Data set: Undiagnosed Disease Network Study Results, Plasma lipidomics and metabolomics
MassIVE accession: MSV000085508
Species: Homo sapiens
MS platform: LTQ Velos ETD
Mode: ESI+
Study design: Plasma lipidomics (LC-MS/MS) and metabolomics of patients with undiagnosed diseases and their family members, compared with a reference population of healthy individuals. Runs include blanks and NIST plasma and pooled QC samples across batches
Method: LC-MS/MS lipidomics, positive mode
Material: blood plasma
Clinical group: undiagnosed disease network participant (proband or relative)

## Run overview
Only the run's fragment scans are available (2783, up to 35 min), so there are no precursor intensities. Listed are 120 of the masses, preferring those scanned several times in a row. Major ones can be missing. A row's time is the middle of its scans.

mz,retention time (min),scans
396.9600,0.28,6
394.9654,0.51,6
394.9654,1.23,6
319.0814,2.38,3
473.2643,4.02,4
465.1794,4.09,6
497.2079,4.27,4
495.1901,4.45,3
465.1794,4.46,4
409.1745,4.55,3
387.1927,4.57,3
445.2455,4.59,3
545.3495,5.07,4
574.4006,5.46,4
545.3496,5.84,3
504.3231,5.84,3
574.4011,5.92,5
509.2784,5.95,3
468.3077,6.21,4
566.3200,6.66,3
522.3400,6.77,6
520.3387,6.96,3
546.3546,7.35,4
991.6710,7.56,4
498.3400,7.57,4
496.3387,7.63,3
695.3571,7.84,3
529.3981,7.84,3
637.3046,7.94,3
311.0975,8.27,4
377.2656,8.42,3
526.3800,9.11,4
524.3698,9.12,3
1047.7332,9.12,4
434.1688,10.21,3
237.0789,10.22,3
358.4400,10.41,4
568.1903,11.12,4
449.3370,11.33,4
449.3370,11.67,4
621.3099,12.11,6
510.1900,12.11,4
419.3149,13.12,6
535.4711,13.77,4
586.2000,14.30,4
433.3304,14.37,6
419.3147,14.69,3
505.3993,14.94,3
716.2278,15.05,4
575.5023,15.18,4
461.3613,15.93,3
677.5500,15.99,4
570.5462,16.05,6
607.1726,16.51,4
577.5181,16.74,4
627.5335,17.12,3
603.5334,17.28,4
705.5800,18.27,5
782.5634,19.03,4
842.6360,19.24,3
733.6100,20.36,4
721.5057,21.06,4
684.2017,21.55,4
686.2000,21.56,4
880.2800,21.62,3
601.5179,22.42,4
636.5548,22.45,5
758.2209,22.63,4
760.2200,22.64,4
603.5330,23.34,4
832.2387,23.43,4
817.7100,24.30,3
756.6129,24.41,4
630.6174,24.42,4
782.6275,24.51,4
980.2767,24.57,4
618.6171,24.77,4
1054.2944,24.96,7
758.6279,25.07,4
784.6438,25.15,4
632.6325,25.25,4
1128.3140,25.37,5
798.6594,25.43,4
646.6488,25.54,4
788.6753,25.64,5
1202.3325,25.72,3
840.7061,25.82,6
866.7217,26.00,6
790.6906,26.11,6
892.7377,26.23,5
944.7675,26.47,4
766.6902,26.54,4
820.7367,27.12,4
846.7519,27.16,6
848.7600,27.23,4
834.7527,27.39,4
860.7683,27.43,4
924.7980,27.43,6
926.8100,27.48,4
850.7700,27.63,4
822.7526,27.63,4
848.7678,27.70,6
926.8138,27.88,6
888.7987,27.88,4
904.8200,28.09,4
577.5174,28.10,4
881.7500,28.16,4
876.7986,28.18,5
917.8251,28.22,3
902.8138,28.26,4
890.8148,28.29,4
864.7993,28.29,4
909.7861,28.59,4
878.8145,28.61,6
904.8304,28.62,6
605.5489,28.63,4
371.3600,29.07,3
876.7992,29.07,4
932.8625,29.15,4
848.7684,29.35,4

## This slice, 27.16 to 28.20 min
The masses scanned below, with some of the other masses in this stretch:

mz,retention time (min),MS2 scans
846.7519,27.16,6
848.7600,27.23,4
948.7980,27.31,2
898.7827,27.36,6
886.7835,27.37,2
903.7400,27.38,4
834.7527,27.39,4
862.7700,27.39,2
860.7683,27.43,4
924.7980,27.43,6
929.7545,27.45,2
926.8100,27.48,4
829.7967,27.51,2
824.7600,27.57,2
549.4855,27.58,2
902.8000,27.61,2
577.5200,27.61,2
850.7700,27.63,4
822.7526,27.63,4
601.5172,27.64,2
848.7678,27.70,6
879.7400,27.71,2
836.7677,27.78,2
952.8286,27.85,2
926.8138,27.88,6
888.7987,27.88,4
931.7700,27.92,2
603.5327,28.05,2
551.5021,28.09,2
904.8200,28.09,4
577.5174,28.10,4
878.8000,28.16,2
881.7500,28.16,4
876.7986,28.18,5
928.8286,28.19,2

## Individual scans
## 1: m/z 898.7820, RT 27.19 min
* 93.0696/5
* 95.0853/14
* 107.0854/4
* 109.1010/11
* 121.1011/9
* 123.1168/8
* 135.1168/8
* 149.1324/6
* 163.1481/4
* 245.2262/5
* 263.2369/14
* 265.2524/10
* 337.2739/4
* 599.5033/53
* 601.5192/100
Level 3: TG 54:5 | C57H100O6 | [M+NH4]+.
Annotated peaks:
- 93.0696: C7H9+
- 95.0853: C7H11+
- 107.0854: C8H11+
- 109.1010: C8H13+
- 121.1011: C9H13+
- 123.1168: C9H15+
- 135.1168: C10H15+
- 149.1324: C11H17+
- 163.1481: C12H19+
- 245.2262: C18H29+
- 263.2369: C18H31O+
- 265.2524: C18H33O+
- 337.2739: C21H37O3+
- 599.5033: C39H67O4+
- 601.5192: C39H69O4+

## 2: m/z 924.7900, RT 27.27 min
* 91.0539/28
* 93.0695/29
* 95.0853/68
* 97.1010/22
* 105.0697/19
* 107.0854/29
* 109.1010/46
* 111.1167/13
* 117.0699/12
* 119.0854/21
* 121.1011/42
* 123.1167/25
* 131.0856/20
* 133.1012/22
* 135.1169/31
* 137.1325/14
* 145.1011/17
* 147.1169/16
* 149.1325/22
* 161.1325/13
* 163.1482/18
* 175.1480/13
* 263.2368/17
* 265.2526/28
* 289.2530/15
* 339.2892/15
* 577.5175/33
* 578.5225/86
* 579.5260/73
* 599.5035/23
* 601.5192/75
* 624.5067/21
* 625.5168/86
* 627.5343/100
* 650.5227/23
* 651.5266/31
Tentative composition C59H104NO6+.

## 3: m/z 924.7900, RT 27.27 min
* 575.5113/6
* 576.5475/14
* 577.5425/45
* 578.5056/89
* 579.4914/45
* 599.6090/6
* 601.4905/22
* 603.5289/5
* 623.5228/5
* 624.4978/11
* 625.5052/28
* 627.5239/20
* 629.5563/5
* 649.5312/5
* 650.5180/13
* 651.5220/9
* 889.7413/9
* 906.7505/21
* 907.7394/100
The ion is C59H104NO6+. Confidence 0.95. Likely class: Glycerolipids. The selected precursor is its M+2 isotope peak.

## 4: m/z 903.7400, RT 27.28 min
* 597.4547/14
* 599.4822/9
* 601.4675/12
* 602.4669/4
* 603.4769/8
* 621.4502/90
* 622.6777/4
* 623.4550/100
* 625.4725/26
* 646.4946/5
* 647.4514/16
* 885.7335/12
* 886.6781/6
Appears at about the same time as scan 1, and the two masses fit one molecule, C57H100O6, as [M+NH4]+ there and [M+Na]+ here. That would make the ion C57H100NaO6+.

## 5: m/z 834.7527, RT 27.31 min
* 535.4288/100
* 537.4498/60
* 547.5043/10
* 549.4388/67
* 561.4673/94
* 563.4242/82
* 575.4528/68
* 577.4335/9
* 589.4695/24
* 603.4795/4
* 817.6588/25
Tentative composition C52H100NO6+. Much of the strong signal is not assigned to this ion.

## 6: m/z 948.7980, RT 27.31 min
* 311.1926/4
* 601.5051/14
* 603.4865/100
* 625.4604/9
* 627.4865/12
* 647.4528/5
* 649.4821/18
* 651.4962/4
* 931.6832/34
Tentative composition C61H106NO6+. This scan alone may not settle the call. Confidence 0.70.
Annotated peaks:
- 601.5051: C38H67NO4+•
- 603.4865: C37H65NO5+•
- 627.4865: C39H65NO5+•
- 649.4821: C42H65O5+
- 651.4962: C42H67O5+

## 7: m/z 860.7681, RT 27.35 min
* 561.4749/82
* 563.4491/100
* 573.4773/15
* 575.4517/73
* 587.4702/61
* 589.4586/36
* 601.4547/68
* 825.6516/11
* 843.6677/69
Tentative composition C54H102NO6+. This scan alone may not settle the call.

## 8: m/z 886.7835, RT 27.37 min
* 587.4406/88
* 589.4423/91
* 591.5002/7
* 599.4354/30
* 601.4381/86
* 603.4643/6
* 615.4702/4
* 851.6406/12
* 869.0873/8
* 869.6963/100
Tentative composition C56H104NO6+. This scan alone may not settle the call. Much of the strong signal is not assigned to this ion.

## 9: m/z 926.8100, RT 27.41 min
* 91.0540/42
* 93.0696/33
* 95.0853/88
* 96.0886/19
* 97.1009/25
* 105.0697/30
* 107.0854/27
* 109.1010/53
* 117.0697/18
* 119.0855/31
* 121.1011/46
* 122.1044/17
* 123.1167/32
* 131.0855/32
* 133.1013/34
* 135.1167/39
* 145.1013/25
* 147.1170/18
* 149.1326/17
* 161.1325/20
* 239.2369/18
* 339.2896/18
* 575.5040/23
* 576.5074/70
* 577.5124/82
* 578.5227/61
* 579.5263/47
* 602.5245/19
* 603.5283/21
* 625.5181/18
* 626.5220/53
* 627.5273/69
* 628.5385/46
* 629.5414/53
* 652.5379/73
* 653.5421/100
Tentative composition C59H106NO6+. The selected precursor is its M+2 isotope peak. Confidence 0.90.

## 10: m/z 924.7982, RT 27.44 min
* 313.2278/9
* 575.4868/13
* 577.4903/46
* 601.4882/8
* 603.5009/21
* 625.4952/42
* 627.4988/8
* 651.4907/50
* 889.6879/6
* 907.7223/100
Tentative composition C59H106NO6+. Much of the strong signal is not assigned to this ion.

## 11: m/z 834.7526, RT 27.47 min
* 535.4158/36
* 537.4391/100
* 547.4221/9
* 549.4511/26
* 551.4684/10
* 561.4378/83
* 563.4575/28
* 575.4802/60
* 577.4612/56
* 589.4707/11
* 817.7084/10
The ion is C52H100NO6+. This scan alone may not settle the call. Much of the strong signal is not assigned to this ion.

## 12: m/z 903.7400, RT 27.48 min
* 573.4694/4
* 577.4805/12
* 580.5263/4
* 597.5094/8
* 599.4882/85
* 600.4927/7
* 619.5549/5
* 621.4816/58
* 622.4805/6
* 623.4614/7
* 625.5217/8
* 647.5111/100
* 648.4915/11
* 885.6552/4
This mass peaks at the same time as that of scan 1, and the two masses fit one molecule, C57H100O6, as [M+NH4]+ there and [M+Na]+ here. That would make the ion C57H100NaO6+.

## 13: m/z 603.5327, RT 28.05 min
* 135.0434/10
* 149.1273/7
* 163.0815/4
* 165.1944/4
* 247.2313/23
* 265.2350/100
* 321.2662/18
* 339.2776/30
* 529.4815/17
The ion is C39H71O4+. This scan alone may not settle the call. Much of the strong signal is not assigned to this ion.

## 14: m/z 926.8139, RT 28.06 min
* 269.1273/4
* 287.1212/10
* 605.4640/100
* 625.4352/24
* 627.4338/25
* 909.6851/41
The ion is C59H108NO6+. Confidence 0.97. Likely class: Glycerolipids. This scan alone may not settle the call.
Annotated peaks:
- 605.4640: C36H63NO6+•

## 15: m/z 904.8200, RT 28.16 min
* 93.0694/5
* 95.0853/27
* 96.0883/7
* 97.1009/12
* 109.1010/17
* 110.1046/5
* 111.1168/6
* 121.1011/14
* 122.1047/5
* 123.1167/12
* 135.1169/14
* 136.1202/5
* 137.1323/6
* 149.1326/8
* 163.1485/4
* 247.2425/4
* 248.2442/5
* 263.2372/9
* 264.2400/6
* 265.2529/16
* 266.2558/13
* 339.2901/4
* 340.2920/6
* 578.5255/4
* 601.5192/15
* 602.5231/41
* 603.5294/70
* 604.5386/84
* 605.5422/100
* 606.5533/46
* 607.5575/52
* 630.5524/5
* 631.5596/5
Tentative composition C57H108NO6+. The selected precursor is its M+2 isotope peak.

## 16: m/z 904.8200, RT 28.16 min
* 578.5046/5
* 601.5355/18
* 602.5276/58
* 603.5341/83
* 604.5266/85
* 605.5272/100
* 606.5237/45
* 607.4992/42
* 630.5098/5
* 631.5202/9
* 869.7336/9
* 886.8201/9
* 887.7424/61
Tentative composition C57H108NO6+. The selected precursor is its M+2 isotope peak.

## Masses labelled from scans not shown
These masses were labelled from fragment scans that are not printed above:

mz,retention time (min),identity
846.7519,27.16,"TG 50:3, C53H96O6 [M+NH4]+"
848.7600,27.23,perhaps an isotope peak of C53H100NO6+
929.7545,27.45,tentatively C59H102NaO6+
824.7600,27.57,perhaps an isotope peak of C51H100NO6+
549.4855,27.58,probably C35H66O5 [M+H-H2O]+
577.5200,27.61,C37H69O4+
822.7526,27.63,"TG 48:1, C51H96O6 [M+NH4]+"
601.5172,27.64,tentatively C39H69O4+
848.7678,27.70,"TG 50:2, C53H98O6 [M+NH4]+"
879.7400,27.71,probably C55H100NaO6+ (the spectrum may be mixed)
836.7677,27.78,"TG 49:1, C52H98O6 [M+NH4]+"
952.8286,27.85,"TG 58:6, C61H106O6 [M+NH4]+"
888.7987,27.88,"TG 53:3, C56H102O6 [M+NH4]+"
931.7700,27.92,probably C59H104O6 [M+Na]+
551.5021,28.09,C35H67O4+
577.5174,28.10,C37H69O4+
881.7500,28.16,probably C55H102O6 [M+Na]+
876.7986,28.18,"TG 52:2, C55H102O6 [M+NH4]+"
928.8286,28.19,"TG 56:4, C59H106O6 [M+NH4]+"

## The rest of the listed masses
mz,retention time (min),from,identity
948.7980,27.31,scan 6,tentatively C61H106NO6+
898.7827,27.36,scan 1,"TG 54:5, C57H100O6 [M+NH4]+"
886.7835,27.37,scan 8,tentatively C56H104NO6+ (the spectrum may be mixed)
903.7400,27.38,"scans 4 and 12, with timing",probably [M+Na]+ of the molecule that gives 898.7827 (TG 54:5)
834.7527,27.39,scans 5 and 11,tentatively C52H100NO6+ (the spectrum may be mixed)
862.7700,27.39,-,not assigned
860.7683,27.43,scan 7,tentatively C54H102NO6+
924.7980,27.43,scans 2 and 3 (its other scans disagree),perhaps an isotope peak of C59H104NO6+
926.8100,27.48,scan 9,perhaps an isotope peak of C59H106NO6+
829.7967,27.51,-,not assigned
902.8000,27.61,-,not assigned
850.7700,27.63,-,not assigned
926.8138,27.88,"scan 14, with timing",probably [M+NH4]+ of the molecule that gives 931.7700 (C59H104O6)
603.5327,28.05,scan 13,probably C39H71O4+ (the spectrum may be mixed)
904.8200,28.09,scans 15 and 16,perhaps an isotope peak of C57H108NO6+
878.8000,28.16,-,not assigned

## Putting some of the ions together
- At 27.36 min, 2 masses probably come from one molecule, TG 54:5 (C57H100O6): 898.7827 [M+NH4]+ and 903.7400 [M+Na]+.
- At 27.92 min, 2 masses probably come from one molecule, C59H104O6: 931.7700 [M+Na]+ and 926.8138 [M+NH4]+.